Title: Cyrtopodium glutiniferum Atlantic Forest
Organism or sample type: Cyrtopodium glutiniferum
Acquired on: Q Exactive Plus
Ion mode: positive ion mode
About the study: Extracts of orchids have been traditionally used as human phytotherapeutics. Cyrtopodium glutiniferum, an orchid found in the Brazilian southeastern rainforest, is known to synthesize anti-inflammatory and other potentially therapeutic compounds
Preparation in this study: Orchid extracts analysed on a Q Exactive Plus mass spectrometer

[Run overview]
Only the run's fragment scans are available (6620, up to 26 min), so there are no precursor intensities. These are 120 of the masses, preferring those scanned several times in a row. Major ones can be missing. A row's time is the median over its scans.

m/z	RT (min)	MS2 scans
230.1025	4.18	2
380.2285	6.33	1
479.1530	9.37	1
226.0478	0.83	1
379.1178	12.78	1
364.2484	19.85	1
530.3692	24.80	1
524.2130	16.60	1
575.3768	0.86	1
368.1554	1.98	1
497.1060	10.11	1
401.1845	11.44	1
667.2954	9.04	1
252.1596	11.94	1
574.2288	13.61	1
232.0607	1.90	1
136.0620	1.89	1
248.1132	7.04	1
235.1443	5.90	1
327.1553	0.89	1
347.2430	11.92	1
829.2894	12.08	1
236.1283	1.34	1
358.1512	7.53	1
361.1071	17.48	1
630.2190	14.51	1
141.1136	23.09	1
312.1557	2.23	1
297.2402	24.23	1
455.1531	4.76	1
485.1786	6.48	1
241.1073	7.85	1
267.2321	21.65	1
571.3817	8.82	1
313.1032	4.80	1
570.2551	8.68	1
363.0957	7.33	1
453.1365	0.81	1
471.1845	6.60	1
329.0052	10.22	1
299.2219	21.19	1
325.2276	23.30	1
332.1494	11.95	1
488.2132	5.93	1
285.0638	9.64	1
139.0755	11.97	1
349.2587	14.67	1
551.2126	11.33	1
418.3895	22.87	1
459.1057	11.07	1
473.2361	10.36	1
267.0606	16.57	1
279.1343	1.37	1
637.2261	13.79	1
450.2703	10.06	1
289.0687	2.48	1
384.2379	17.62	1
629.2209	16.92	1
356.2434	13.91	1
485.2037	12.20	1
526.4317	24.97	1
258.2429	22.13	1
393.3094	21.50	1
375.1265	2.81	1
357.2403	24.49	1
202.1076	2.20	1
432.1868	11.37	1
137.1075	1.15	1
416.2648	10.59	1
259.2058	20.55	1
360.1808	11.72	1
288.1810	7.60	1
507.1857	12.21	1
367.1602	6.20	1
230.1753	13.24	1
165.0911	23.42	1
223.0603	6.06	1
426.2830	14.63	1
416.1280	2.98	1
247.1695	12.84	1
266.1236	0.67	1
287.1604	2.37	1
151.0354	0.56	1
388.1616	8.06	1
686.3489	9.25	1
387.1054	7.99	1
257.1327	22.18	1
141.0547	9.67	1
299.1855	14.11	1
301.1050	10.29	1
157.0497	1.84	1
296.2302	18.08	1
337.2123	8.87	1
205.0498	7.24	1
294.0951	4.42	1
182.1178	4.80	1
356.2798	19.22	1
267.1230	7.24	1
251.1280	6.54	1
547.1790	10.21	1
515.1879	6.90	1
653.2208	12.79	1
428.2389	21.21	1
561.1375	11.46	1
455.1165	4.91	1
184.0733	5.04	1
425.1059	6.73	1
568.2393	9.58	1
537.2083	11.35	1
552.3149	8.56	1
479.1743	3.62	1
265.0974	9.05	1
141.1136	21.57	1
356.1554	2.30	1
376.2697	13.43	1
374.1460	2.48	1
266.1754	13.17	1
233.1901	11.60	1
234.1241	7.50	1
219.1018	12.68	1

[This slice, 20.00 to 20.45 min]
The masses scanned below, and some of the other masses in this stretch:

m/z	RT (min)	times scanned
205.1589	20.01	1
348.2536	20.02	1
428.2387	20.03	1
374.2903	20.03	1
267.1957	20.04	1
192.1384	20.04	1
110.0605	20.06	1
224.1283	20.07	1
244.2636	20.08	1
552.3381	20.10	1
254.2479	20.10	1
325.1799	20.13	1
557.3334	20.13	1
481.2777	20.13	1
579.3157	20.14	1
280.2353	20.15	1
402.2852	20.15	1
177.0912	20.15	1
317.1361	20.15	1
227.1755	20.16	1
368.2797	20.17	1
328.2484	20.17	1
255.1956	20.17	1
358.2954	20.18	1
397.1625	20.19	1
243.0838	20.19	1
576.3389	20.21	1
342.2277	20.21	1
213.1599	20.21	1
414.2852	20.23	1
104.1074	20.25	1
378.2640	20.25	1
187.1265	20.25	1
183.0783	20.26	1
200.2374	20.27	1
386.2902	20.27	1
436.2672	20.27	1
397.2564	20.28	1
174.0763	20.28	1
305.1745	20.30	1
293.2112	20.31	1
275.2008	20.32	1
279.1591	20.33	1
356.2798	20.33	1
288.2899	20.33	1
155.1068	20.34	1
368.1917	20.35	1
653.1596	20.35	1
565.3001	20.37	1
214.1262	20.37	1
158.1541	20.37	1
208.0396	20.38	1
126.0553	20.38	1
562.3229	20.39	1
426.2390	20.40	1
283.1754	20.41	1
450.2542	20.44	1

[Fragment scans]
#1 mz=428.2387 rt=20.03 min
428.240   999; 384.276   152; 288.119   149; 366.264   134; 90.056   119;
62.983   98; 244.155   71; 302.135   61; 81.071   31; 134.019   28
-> By mass alone: 90.056 C3H8NO2+, 81.071 C6H9+.

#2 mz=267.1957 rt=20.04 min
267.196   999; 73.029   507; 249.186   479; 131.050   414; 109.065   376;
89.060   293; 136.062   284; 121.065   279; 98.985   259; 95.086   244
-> The ion is C16H27O3+. (p = 1.00).
Peaks:
- 267.196 = precursor
- 249.186 = C16H25O2+ (H2O lost)
- 131.050 = C9H7O+
- 121.065 = C8H9O+
- 109.065 = C7H9O+
- 95.086 = C7H11+
- 73.029 = C3H5O2+

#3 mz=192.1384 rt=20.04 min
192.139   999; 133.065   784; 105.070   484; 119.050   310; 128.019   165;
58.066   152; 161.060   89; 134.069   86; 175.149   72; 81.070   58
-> The ion is C12H18NO+. (p = 0.99).
Peaks:
- 192.139 = precursor
- 133.065 = C9H9O+ (C3H9N lost)
- 119.050 = C8H7O+ (C4H11N lost)
- 105.070 = C8H9+ (C4H9NO lost)
- 81.070 = C6H9+
- 58.066 = C3H8N+

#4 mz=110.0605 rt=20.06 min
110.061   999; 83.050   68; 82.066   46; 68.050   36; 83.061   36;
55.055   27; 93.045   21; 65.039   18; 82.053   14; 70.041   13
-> The ion is C6H8NO+. (p = 0.95).
Peaks:
- 110.061 = precursor
- 83.050 = C5H7O+ (HCN lost)
- 82.066 = C5H8N+ (CO lost)
- 68.050 = C4H6N+ (C2H2O lost)
- 65.039 = C5H5+ (CH3NO lost)
- 55.055 = C4H7+ (C2HNO lost)

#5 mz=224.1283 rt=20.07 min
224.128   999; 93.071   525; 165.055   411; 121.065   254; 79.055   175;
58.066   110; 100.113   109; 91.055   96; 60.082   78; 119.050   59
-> The ion is C12H18NO3+. (p = 1.00).
Structure candidates for C12H18NO3 [M]+, most likely first:
- tyrosine betaine, C[N+](C)(C)C(Cc1ccc(O)cc1)C(=O)O 10%
- C[N+](C)(C)CC(OC(=O)O)c1ccccc1 (in silico) 5%
- other 85%
Peaks:
- 224.128 = precursor
- 165.055 = C9H9O3+ (C3H9N lost)
- 121.065 = C8H9O+
- 119.050 = C8H7O+
- 100.113 = C6H14N+
- 93.071 = C7H9+
- 91.055 = C7H7+
- 79.055 = C6H7+
- 60.082 = C3H10N+
- 58.066 = C3H8N+

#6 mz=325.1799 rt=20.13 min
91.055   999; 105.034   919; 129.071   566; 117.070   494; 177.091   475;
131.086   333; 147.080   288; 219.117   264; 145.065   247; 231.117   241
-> Likely formula C21H24O3 ([M+H]+, ion C21H25O3+). (p = 0.84).
Peaks:
- 219.117 = C17H15+
- 177.091 = C11H13O2+
- 147.080 = C10H11O+
- 145.065 = C10H9O+
- 131.086 = C10H11+
- 129.071 = C10H9+
- 117.070 = C9H9+
- 105.034 = C7H5O+
- 91.055 = C7H7+

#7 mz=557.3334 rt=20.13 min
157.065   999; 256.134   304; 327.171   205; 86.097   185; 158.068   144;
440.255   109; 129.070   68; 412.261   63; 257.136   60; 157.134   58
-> Likely formula C30H44N4O6 ([M+H]+, ion C30H45N4O6+). (p = 0.95). Class: Carboxylic acids and derivatives.
Peaks:
- 440.255 = C25H34N3O4+
- 412.261 = C24H34N3O3+
- 327.171 = C19H23N2O3+
- 256.134 = C16H18NO2+
- 157.134 = C8H17N2O+
- 157.065 = C11H9O+
- 129.070 = C10H9+
- 86.097 = C5H12N+

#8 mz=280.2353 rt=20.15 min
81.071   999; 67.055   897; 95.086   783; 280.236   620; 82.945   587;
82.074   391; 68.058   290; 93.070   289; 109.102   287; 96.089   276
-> By mass alone: 67.055 C5H7+.

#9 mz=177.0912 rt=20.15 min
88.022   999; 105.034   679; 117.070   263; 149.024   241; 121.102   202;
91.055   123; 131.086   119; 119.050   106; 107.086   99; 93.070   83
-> The ion is C11H13O2+. (p = 0.93).
Peaks:
- 131.086 = C10H11+ (CH2O2 lost)
- 121.102 = C9H13+ (C2O2 lost)
- 119.050 = C8H7O+ (C3H6O lost)
- 117.070 = C9H9+ (C2H4O2 lost)
- 107.086 = C8H11+ (C3H2O2 lost)
- 105.034 = C7H5O+ (C4H8O lost)
- 93.070 = C7H9+ (C4H4O2 lost)
- 91.055 = C7H7+ (C4H6O2 lost)

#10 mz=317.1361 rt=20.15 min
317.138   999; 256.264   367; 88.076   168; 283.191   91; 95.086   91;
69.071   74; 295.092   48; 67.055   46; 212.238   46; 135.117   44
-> By mass alone: 135.117 C10H15+, 95.086 C7H11+, 88.076 C4H10NO+, 67.055 C5H7+.

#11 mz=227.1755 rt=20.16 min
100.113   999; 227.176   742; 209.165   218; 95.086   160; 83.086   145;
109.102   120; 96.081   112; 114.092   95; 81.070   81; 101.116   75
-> The ion is C12H23N2O2+. (p = 0.97).
Peaks:
- 227.176 = precursor
- 209.165 = C12H21N2O+ (H2O lost)
- 114.092 = C6H12NO+
- 109.102 = C8H13+
- 100.113 = C6H14N+
- 96.081 = C6H10N+
- 95.086 = C7H11+
- 83.086 = C6H11+
- 81.070 = C6H9+

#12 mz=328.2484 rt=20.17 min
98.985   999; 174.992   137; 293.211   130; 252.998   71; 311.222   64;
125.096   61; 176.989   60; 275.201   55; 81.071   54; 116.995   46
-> Likely formula C18H30O4 ([M+NH4]+, ion C18H34NO4+). Some main peaks are unassigned, so the spectrum may be mixed.

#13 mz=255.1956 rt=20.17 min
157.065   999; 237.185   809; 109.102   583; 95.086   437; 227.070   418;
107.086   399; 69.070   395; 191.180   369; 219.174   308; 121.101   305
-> The ion is C15H27O3+. (p = 0.99).
Peaks:
- 237.185 = C15H25O2+ (H2O lost)
- 191.180 = C14H23+ (CH2O2 + H2O lost)
- 121.101 = C9H13+
- 109.102 = C8H13+
- 107.086 = C8H11+
- 95.086 = C7H11+
- 69.070 = C5H9+

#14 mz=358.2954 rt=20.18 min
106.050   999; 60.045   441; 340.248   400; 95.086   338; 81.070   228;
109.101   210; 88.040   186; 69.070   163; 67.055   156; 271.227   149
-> The ion is C20H40NO4+. (p = 1.00). Class: Carboxylic acids and derivatives.
Peaks:
- 271.227 = C16H31O3+ (C4H9NO lost)
- 109.101 = C8H13+
- 106.050 = C3H8NO3+
- 95.086 = C7H11+
- 88.040 = C3H6NO2+
- 81.070 = C6H9+
- 69.070 = C5H9+
- 67.055 = C5H7+
- 60.045 = C2H6NO+

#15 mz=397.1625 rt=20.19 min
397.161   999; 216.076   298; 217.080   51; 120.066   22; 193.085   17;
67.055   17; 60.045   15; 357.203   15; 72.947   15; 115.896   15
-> By mass alone: 120.066 C4H10NO3+, 67.055 C5H7+.

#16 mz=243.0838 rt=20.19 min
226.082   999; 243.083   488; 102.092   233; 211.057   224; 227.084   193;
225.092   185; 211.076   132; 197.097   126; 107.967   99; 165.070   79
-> Mass differences fit CH4O to 211.057.

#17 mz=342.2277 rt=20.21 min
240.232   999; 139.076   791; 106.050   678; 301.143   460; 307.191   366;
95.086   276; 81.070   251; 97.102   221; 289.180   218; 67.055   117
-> Tentative composition C18H32NO5+. (p = 0.82).
Peaks:
- 240.232 = C15H30NO+
- 139.076 = C8H11O2+
- 97.102 = C7H13+
- 95.086 = C7H11+
- 81.070 = C6H9+
- 67.055 = C5H7+

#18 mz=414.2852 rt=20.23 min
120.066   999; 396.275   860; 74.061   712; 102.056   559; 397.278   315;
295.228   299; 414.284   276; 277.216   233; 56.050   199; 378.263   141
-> Likely formula C22H39NO6 ([M+H]+, ion C22H40NO6+). (p = 0.87).
Peaks:
- 414.284 = precursor
- 295.228 = C18H31O3+
- 120.066 = C4H10NO3+
- 102.056 = C4H8NO2+
- 74.061 = C3H8NO+
- 56.050 = C3H6N+

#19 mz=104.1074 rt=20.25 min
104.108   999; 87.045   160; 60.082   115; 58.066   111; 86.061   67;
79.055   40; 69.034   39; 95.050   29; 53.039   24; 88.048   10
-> The ion is C5H14NO+.

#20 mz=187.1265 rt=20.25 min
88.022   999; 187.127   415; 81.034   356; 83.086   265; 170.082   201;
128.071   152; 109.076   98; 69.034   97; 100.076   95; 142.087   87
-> Tentatively 3-cyclohexyl-1,1-dimethylthiourea, CN(C)C(=S)NC1CCCCC1 or a related isomer (C9H18N2S, [M+H]+). (p = 0.51).
Structure candidates for C9H18N2S [M+H]+, most likely first:
- 3-cyclohexyl-1,1-dimethylthiourea, CN(C)C(=S)NC1CCCCC1 34%
- other 66%
Peaks:
- 187.127 = precursor
- 109.076 = C6H9N2+
- 88.022 = C3H6NS+ (C6H13N lost)
- 83.086 = C6H11+

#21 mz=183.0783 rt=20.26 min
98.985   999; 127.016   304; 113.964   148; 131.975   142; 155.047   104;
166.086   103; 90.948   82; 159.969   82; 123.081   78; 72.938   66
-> Tentatively Triethyl phosphate, CCOP(=O)(OCC)OCC or a related isomer (C6H15O4P, [M+H]+). (p = 0.69).
Structure candidates for C6H15O4P [M+H]+, most likely first:
- Triethyl phosphate, CCOP(=O)(OCC)OCC 17%
- other 83%
Peaks:
- 155.047 = C4H12O4P+ (C2H4 lost)
- 127.016 = C2H8O4P+ (C4H8 lost)
- 98.985 = H4O4P+ (C6H12 lost)

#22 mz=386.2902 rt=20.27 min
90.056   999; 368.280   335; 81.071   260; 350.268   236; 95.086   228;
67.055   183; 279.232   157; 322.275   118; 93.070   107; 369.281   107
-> Tentatively the lipid FA 18:1;O2 amide of alanine (C21H39NO5, [M+H]+). (p = 0.60).
Peaks:
- 368.280 = C21H38NO4+ (H2O lost)
- 322.275 = C20H36NO2+ (CH2O2 + H2O lost)
- 95.086 = C7H11+
- 93.070 = C7H9+
- 90.056 = C3H8NO2+
- 81.071 = C6H9+
- 67.055 = C5H7+

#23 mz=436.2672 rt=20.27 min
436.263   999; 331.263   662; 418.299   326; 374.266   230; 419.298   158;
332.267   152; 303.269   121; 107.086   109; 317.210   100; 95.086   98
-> By mass alone: 107.086 C8H11+, 95.086 C7H11+.

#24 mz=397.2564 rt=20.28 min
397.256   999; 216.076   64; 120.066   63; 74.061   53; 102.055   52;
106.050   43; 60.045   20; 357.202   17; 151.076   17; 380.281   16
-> By mass alone: 120.066 C4H10NO3+, 106.050 C3H8NO3+, 102.055 C4H8NO2+, 74.061 C3H8NO+, 60.045 C2H6NO+.

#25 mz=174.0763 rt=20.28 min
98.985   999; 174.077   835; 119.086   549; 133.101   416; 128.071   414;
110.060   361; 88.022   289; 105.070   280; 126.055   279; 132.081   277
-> Tentative composition C7H12NO4+.

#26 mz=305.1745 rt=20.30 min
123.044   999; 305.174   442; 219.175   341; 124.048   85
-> Mass differences fit C3H2O3 to 219.175. By mass alone: 123.044 C7H7O2+.

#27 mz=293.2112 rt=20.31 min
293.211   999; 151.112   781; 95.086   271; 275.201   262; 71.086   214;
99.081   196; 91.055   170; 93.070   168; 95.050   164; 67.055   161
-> The ion is C18H29O3+. (p = 1.00).
Peaks:
- 293.211 = precursor
- 275.201 = C18H27O2+ (H2O lost)
- 151.112 = C10H15O+
- 99.081 = C6H11O+
- 95.086 = C7H11+
- 95.050 = C6H7O+
- 93.070 = C7H9+
- 91.055 = C7H7+
- 71.086 = C5H11+
- 67.055 = C5H7+

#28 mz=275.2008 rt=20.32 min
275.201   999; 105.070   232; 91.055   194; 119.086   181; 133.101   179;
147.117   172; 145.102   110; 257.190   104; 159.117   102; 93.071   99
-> The ion is C18H27O2+. (p = 1.00). Class: Fatty Acyls.
Peaks:
- 275.201 = precursor
- 159.117 = C12H15+
- 147.117 = C11H15+
- 145.102 = C11H13+
- 133.101 = C10H13+
- 119.086 = C9H11+
- 105.070 = C8H9+
- 93.071 = C7H9+
- 91.055 = C7H7+

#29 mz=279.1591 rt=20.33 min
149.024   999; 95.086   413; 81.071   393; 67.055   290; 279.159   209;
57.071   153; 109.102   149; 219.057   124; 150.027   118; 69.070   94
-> Likely formula C16H22O4 ([M+H]+, ion C16H23O4+). (p = 0.98).
Peaks:
- 279.159 = precursor
- 149.024 = C8H5O3+
- 109.102 = C8H13+
- 95.086 = C7H11+
- 81.071 = C6H9+
- 69.070 = C5H9+
- 67.055 = C5H7+
- 57.071 = C4H9+

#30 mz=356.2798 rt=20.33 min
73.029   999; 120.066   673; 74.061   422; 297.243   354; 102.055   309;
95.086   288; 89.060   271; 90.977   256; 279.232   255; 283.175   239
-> Likely the lipid FA 17:1 amide of serine (C20H37NO4, [M+H]+). (p = 0.72).
Peaks:
- 120.066 = C4H10NO3+
- 102.055 = C4H8NO2+
- 95.086 = C7H11+
- 74.061 = C3H8NO+
- 73.029 = C3H5O2+

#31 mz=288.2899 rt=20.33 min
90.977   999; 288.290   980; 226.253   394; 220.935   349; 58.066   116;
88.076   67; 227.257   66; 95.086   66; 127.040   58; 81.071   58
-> The ion is C17H38NO2+.

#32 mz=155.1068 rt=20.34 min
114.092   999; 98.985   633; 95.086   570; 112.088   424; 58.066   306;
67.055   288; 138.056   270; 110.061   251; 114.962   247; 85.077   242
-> Likely formula C9H14O2 ([M+H]+, ion C9H15O2+).

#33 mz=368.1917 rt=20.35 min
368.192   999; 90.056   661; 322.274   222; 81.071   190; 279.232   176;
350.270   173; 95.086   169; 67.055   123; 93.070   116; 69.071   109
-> By mass alone: 95.086 C7H11+, 93.070 C7H9+, 90.056 C3H8NO2+, 81.071 C6H9+, 69.071 C5H9+, 67.055 C5H7+.

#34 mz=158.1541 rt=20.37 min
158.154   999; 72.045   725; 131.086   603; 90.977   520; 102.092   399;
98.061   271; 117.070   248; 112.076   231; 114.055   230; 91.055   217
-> Likely formula C9H19NO ([M+H]+, ion C9H20NO+).

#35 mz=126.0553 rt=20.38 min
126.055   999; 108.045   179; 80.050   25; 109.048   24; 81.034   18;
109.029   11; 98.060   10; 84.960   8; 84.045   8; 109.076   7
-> Likely formula C6H7NO2 ([M+H]+, ion C6H8NO2+). (p = 0.94). Class: Phenols.
Structure candidates for C6H7NO2 [M+H]+, most likely first:
- 4-aminobenzene-1,3-diol, Nc1ccc(O)cc1O 7%
- 4-Aminocatechol, Nc1ccc(O)c(O)c1 7%
- 3-aminobenzene-1,2-diol, Nc1cccc(O)c1O 7%
- 2-aminobenzene-1,3-diol, Nc1c(O)cccc1O 5%
- aminohydroquinone, Nc1cc(O)ccc1O 4%
- other 70%
Peaks:
- 126.055 = precursor
- 109.029 = C6H5O2+ (NH3 lost)
- 108.045 = C6H6NO+ (H2O lost)
- 98.060 = C5H8NO+ (CO lost)
- 84.045 = C4H6NO+ (C2H2O lost)
- 81.034 = C5H5O+ (CH3NO lost)
- 80.050 = C5H6N+ (CH2O2 lost)

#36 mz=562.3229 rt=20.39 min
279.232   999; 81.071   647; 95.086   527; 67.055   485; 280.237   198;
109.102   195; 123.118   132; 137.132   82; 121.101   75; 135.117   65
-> Candidate ion formulas, none certain: C27H48NO11+, score 0.62. If C27H48NO11+: fragment formulas: 279.232 C18H31O2+, 137.132 C10H17+, 135.117 C10H15+, 123.118 C9H15+, 121.101 C9H13+, 109.102 C8H13+, 95.086 C7H11+, 81.071 C6H9+, 67.055 C5H7+.

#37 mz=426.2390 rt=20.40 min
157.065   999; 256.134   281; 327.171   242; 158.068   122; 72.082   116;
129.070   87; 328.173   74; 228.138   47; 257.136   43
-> Tentative composition C24H32N3O4+. (p = 0.61).
Peaks:
- 327.171 = C19H23N2O3+ (C5H9NO lost)
- 256.134 = C16H18NO2+
- 157.065 = C11H9O+
- 129.070 = C10H9+
- 72.082 = C4H10N+

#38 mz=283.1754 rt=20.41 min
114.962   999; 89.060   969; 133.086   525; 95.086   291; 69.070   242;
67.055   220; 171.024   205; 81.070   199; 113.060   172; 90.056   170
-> Tentative composition C12H27O7+. (p = 0.78).
Peaks:
- 133.086 = C6H13O3+
- 113.060 = C6H9O2+
- 95.086 = C7H11+
- 89.060 = C4H9O2+
- 81.070 = C6H9+
- 69.070 = C5H9+
- 67.055 = C5H7+

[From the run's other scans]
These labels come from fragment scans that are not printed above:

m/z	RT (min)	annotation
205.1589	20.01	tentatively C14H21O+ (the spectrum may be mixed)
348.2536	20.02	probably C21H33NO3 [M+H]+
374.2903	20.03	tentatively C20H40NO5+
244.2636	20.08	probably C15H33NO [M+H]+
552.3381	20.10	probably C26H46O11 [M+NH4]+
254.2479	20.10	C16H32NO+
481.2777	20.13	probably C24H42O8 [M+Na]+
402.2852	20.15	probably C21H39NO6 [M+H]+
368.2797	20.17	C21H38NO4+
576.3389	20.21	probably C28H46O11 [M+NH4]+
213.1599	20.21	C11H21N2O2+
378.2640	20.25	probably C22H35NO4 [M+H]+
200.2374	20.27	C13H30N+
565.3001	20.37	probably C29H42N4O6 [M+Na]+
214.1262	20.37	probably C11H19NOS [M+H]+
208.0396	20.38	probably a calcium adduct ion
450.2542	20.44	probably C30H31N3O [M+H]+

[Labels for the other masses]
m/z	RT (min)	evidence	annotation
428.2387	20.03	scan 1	no label
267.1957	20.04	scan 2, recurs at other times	C16H27O3+ (perhaps background, or a peak's tail)
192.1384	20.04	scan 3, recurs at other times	C12H18NO+ (perhaps background, or a peak's tail)
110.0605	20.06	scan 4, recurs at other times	C6H8NO+ (perhaps background, or a peak's tail)
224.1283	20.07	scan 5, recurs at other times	C12H18NO3+ (perhaps background, or a peak's tail)
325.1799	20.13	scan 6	probably C21H24O3 [M+H]+
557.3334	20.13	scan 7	probably C30H44N4O6 [M+H]+
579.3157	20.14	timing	probably [M+Na]+ of the molecule that gives 557.3334 (C30H44N4O6)
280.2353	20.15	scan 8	no label
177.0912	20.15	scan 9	C11H13O2+
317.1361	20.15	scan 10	no label
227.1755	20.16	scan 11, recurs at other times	C12H23N2O2+ (perhaps background, or a peak's tail)
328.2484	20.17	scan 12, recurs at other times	probably C18H30O4 [M+NH4]+ (the spectrum may be mixed) (perhaps background, or a peak's tail)
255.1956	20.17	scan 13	C15H27O3+
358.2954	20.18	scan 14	C20H40NO4+
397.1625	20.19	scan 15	no label
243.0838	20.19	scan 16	no label
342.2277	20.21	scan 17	tentatively C18H32NO5+
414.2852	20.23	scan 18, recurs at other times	probably C22H39NO6 [M+H]+ (perhaps background, or a peak's tail)
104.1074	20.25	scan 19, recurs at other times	probably C5H14NO+ (perhaps background, or a peak's tail)
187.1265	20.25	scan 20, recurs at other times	tentatively 3-cyclohexyl-1,1-dimethylthiourea or an isomer, C9H18N2S [M+H]+ (perhaps background, or a peak's tail)
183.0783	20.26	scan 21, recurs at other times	tentatively Triethyl phosphate or an isomer, C6H15O4P [M+H]+, usually a lab contaminant (perhaps background, or a peak's tail)
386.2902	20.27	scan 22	tentatively FA 18:1;O2 amide of alanine, C21H39NO5 [M+H]+
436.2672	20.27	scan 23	no label
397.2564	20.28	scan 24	no label
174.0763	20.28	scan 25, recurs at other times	tentatively C7H12NO4+ (perhaps background, or a peak's tail)
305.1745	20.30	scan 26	no label
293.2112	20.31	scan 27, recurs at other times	C18H29O3+ (perhaps background, or a peak's tail)
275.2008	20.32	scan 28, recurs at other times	C18H27O2+ (perhaps background, or a peak's tail)
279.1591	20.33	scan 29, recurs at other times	probably C16H22O4 [M+H]+ (perhaps background, or a peak's tail)
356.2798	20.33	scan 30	likely FA 17:1 amide of serine, C20H37NO4 [M+H]+
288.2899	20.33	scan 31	probably C17H38NO2+
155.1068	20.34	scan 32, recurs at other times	probably C9H14O2 [M+H]+ (perhaps background, or a peak's tail)
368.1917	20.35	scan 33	no label
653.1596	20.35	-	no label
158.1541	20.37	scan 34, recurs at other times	probably C9H19NO [M+H]+ (perhaps background, or a peak's tail)
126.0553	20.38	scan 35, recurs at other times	probably C6H7NO2 [M+H]+ (perhaps background, or a peak's tail)
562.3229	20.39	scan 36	no label
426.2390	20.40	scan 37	tentatively C24H32N3O4+
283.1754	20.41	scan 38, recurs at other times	tentatively C12H27O7+ (perhaps background, or a peak's tail)

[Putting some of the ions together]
- At 20.13 min, 2 masses probably come from one molecule, C30H44N4O6: 557.3334 [M+H]+ and 579.3157 [M+Na]+.